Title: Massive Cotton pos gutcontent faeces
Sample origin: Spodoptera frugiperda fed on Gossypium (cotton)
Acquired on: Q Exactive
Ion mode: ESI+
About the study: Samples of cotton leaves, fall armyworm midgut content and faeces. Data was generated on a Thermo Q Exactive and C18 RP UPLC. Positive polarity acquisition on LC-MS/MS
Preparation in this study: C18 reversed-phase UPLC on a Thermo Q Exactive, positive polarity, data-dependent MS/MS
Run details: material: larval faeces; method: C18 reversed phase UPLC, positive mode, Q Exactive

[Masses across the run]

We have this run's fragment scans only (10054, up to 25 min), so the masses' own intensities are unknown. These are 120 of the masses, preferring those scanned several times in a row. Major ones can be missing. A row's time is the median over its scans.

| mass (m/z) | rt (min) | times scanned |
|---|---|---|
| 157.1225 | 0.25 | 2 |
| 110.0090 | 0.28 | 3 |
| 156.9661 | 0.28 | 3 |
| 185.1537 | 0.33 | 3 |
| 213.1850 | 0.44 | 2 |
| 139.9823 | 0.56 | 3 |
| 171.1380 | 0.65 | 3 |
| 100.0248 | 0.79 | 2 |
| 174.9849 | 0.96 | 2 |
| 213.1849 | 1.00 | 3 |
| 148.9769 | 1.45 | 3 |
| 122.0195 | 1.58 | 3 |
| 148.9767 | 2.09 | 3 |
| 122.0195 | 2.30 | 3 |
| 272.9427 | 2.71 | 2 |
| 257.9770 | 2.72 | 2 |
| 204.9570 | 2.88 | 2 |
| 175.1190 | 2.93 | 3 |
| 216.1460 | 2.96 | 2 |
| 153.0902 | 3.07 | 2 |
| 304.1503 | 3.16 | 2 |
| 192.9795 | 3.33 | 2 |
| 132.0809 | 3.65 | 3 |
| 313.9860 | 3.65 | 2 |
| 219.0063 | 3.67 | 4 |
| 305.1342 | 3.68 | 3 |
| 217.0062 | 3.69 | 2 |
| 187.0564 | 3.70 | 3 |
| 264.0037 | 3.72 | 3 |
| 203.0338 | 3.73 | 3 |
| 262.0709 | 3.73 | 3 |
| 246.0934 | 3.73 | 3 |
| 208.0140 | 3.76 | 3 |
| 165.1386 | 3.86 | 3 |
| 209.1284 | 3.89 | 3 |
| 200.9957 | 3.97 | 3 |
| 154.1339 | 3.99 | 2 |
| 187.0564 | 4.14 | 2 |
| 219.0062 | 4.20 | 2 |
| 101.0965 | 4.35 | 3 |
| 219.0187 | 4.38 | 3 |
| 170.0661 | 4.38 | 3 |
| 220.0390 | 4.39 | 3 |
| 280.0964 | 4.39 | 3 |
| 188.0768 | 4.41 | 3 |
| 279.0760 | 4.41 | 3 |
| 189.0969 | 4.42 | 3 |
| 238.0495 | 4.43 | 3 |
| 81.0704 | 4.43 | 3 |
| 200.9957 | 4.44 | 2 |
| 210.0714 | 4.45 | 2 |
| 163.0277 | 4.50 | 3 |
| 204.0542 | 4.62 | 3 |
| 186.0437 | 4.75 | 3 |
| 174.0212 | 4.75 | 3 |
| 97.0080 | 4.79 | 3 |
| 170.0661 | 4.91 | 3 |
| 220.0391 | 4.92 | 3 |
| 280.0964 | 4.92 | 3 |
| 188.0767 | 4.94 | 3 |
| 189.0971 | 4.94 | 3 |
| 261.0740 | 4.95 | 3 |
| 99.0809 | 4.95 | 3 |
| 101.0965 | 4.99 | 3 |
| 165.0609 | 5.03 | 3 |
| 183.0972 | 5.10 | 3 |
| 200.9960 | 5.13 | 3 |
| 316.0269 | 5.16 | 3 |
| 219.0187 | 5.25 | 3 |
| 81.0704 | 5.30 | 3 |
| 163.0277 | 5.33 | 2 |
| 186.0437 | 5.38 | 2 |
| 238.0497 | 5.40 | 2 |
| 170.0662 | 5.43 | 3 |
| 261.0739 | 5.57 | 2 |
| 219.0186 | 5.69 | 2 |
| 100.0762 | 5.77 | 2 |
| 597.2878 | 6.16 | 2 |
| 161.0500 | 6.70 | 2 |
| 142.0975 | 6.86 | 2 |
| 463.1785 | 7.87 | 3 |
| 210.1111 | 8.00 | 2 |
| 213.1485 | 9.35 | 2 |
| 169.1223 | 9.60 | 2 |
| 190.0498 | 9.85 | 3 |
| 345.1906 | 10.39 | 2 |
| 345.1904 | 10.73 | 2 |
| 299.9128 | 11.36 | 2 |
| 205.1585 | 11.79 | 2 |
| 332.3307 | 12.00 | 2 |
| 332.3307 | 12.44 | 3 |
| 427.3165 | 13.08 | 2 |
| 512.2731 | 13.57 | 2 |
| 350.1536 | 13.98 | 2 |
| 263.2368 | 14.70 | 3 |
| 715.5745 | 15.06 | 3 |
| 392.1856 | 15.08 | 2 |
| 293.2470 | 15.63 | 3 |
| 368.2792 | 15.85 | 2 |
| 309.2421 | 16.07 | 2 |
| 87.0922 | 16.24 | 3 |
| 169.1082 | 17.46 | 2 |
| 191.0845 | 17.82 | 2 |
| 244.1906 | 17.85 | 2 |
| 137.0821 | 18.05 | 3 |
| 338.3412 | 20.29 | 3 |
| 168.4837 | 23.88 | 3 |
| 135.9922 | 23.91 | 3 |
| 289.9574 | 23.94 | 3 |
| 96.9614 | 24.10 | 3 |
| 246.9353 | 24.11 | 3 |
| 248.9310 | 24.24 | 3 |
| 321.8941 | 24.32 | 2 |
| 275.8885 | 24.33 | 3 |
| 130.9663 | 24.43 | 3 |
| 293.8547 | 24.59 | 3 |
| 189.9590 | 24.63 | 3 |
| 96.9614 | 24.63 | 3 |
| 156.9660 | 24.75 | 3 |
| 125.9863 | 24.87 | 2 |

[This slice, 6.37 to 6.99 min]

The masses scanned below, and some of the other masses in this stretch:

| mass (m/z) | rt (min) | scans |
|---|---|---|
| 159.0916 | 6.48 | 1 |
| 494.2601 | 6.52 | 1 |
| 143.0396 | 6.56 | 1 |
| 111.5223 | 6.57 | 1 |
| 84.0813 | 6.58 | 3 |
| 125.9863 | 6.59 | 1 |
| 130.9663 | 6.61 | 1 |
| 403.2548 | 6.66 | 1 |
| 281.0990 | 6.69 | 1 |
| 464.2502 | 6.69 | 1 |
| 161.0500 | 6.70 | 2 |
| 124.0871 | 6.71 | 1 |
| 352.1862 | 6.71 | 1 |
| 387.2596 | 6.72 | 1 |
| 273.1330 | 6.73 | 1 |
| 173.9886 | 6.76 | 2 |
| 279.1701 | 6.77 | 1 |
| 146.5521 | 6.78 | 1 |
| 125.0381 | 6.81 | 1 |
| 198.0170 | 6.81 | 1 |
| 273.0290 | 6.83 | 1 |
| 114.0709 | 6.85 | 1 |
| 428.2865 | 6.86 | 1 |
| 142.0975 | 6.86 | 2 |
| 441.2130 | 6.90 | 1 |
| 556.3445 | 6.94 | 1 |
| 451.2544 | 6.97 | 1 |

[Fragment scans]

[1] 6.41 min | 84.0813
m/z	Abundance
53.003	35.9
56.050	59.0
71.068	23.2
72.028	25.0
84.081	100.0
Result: Ion C5H10N+, likely [M+H]+ of C5H9N; structure open.

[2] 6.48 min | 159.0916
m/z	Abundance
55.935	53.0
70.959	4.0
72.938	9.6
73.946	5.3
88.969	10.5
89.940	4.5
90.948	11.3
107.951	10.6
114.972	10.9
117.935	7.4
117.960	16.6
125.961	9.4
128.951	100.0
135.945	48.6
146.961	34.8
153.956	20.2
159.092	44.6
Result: Likely inorganic or metal-containing ion.

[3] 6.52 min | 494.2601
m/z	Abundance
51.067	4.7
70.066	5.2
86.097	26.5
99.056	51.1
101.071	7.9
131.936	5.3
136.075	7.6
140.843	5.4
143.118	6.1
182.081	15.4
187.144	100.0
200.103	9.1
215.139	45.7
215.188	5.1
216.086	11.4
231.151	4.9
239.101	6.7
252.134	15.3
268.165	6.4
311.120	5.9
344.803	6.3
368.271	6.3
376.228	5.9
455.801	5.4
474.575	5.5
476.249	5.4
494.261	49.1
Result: Best ion formula, uncertain: C23H36N5O7+.
Fragment ions: 70.066 C4H8N+; 86.097 C5H12N+; 99.056 C4H7N2O+; 101.071 C4H9N2O+; 136.075 C8H10NO+; 143.118 C7H15N2O+; 182.081 C9H12NO3+; 187.144 C9H19N2O2+; 200.103 C8H14N3O3+; 215.139 C10H19N2O3+; 215.188 C10H23N4O+; 216.086 C7H12N4O4+•; 252.134 C12H18N3O3+; 494.261 C23H36N5O7+ (precursor)

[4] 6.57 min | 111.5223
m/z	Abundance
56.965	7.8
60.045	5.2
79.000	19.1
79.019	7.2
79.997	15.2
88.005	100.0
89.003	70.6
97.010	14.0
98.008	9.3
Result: Not annotated.

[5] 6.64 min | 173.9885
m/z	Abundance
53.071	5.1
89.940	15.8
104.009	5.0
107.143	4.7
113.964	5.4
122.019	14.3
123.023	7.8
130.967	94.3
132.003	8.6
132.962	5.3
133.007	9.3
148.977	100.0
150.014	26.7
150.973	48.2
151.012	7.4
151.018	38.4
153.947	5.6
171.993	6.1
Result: Likely inorganic or metal-containing ion.

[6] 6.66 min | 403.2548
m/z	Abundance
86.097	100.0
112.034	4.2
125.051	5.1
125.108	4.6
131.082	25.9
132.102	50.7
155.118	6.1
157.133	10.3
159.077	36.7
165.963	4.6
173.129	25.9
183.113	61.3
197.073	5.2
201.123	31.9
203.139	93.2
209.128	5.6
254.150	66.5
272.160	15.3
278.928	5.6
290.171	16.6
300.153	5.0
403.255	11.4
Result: Ion C18H35N4O6+, likely [M+H]+ of C18H34N4O6; structure open. Class: Polypeptides.
Fragment ions: 86.097 C5H12N+; 125.108 C7H13N2+; 131.082 C5H11N2O2+; 132.102 C6H14NO2+; 155.118 C8H15N2O+; 157.133 C8H17N2O+; 159.077 C6H11N2O3+; 173.129 C8H17N2O2+; 183.113 C9H15N2O2+; 201.123 C9H17N2O3+; 203.139 C9H19N2O3+; 209.128 C11H17N2O2+; 254.150 C12H20N3O3+; 290.171 C12H24N3O5+; 403.255 C18H35N4O6+ (precursor)

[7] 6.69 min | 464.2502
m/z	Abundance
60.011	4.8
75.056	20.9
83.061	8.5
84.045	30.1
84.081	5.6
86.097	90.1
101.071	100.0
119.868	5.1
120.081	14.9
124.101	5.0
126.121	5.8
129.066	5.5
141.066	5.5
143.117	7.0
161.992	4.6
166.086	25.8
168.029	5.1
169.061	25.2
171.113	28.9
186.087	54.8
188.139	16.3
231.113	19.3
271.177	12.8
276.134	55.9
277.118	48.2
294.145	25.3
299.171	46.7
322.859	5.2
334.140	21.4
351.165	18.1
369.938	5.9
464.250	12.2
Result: Ion C22H34N5O6+, likely [M+H]+ of C22H33N5O6; structure open.
Fragment ions: 75.056 C2H7N2O+; 83.061 C4H7N2+; 84.045 C4H6NO+; 84.081 C5H10N+; 86.097 C5H12N+; 101.071 C4H9N2O+; 120.081 C8H10N+; 129.066 C5H9N2O2+; 141.066 C6H9N2O2+; 143.117 C7H15N2O+; 166.086 C9H12NO2+; 168.029 C7H6NO4+; 169.061 C7H9N2O3+; 171.113 C8H15N2O2+; 186.087 C7H12N3O3+; 188.139 C8H18N3O2+; 231.113 C13H15N2O2+; 271.177 C12H23N4O3+; 276.134 C14H18N3O3+; 277.118 C14H17N2O4+; 294.145 C14H20N3O4+; 334.140 C16H20N3O5+; 464.250 C22H34N5O6+ (precursor)
Structure candidates for C22H33N5O6 [M+H]+, most likely first: 0.10 CCC(C)C(N)C(=O)NCC(=O)NC(CCC(N)=O)C(=O)NC(Cc1ccccc1)C(=O)O (in silico); 0.07 CC(C)CC(N)C(=O)NCC(=O)NC(CCC(N)=O)C(=O)NC(Cc1ccccc1)C(=O)O (in silico); 0.83 something else

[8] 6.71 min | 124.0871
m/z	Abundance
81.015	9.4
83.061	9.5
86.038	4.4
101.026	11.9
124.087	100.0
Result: Best ion formula, uncertain: C6H10N3+. This scan alone may not settle the call.

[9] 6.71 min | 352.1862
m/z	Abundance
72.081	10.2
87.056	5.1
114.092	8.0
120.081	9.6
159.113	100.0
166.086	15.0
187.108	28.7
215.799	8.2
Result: Likely Ser-Val-Phe, CC(C)C(NC(=O)C(N)CO)C(=O)NC(Cc1ccccc1)C(=O)O or a close isomer (C17H25N3O5, [M+H]+).
Fragment ions: 72.081 C4H10N+; 87.056 C3H7N2O+; 114.092 C6H12NO+; 120.081 C8H10N+; 159.113 C7H15N2O2+; 166.086 C9H12NO2+; 187.108 C8H15N2O3+

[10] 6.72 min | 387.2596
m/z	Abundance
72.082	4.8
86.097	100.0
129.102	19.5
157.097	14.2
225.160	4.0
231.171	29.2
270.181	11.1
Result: Ion C18H35N4O5+, likely [M+H]+ of C18H34N4O5; structure open. Class: Polypeptides.
Fragment ions: 72.082 C4H10N+; 86.097 C5H12N+; 129.102 C6H13N2O+; 157.097 C7H13N2O2+; 225.160 C12H21N2O2+; 231.171 C11H23N2O3+; 270.181 C13H24N3O3+

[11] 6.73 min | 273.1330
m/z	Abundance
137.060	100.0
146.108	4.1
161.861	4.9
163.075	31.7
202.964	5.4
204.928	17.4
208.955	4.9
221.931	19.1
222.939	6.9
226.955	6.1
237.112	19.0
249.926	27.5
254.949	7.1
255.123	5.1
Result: Best ion formula, uncertain: C13H21O6+.
Fragment ions: 137.060 C8H9O2+; 163.075 C10H11O2+; 255.123 C13H19O5+

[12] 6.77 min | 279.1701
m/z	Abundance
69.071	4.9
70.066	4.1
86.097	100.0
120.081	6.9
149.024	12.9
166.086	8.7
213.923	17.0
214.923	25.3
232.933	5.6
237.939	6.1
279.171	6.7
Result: Ion C15H23N2O3+, likely [M+H]+ of C15H22N2O3; structure open. This scan alone may not settle the call.
Fragment ions: 69.071 C5H9+; 70.066 C4H8N+; 86.097 C5H12N+; 120.081 C8H10N+; 149.024 C8H5O3+; 166.086 C9H12NO2+; 279.171 C15H23N2O3+ (precursor)
Structure candidates for C15H22N2O3 [M+H]+, most likely first: 0.12 H-Leu-Phe-OH, CC(C)CC(N)C(=O)NC(Cc1ccccc1)C(=O)O; 0.04 H-Ile-Phe, CCC(C)C(N)C(=O)NC(Cc1ccccc1)C(=O)O; 0.84 something else

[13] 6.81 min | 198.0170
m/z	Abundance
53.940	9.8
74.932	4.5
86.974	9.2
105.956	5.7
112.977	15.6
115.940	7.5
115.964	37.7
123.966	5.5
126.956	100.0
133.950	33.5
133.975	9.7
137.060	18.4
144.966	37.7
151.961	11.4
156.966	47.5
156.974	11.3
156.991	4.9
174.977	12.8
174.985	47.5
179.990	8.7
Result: Likely inorganic or metal-containing ion.

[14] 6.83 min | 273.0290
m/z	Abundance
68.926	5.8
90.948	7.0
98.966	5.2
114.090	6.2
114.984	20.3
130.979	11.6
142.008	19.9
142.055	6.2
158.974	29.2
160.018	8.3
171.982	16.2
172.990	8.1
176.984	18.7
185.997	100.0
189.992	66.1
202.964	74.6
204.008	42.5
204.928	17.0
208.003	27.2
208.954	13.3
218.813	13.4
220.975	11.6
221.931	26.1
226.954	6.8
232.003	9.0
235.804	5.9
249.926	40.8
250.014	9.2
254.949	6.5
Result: Likely iron adduct ion: FeC9H15NO5+.

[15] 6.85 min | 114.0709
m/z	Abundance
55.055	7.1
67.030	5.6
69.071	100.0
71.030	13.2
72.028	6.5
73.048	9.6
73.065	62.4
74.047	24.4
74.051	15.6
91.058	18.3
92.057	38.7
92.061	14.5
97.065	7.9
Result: Unknown.

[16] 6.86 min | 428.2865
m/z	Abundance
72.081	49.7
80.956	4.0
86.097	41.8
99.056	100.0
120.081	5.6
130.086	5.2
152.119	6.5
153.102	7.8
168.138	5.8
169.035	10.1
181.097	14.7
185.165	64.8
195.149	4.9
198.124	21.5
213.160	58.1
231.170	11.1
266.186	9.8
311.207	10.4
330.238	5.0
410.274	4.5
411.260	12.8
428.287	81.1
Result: Best ion formula, uncertain: C20H38N5O5+.
Fragment ions: 72.081 C4H10N+; 86.097 C5H12N+; 99.056 C4H7N2O+; 120.081 C8H10N+; 130.086 C6H12NO2+; 152.119 C8H14N3+; 153.102 C8H13N2O+; 168.138 C10H18NO+; 181.097 C9H13N2O2+; 185.165 C10H21N2O+; 195.149 C11H19N2O+; 198.124 C9H16N3O2+; 213.160 C11H21N2O2+; 428.287 C20H38N5O5+ (precursor)

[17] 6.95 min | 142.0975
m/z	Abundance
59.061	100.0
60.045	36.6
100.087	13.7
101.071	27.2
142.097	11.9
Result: Ion C6H12N3O+, likely [M+H]+ of C6H11N3O; structure open. Class: Carboxylic acids and derivatives.
Fragment ions: 59.061 C2H7N2+; 60.045 C2H6NO+; 100.087 C4H10N3+; 101.071 C4H9N2O+; 142.097 C6H12N3O+ (precursor)

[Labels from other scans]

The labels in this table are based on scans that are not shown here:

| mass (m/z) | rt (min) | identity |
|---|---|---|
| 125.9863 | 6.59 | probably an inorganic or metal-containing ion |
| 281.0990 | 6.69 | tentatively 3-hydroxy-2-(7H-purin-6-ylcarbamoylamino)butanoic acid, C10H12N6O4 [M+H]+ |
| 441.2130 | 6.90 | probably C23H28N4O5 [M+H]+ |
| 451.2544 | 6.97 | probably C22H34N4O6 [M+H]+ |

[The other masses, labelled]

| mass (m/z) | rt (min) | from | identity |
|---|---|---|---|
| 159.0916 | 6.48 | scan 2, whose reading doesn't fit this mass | unlabelled |
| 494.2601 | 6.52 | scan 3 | tentatively C23H36N5O7+ |
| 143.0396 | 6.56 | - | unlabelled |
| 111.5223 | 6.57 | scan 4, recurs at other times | unlabelled (perhaps background, or a peak's tail) |
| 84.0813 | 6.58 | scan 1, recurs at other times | probably C5H9N [M+H]+ (perhaps background, or a peak's tail) |
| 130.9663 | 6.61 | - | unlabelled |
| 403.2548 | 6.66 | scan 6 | probably C18H34N4O6 [M+H]+ |
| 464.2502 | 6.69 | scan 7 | probably C22H33N5O6 [M+H]+ |
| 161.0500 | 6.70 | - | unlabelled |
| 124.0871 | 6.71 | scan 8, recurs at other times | tentatively C6H10N3+ (perhaps background, or a peak's tail) |
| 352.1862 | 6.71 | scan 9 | likely Ser-Val-Phe or an isomer, C17H25N3O5 [M+H]+ |
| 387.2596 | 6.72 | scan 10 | probably C18H34N4O5 [M+H]+ |
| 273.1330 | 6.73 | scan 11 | tentatively C13H21O6+ |
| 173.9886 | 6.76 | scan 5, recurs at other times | probably an inorganic or metal-containing ion (perhaps background, or a peak's tail) |
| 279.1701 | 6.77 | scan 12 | probably C15H22N2O3 [M+H]+ |
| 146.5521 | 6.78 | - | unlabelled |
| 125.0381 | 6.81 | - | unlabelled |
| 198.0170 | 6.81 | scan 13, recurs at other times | probably an inorganic or metal-containing ion (perhaps background, or a peak's tail) |
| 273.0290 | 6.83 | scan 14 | probably an iron adduct ion |
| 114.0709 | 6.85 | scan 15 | unlabelled |
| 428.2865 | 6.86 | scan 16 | tentatively C20H38N5O5+ |
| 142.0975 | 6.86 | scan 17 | probably C6H11N3O [M+H]+ |
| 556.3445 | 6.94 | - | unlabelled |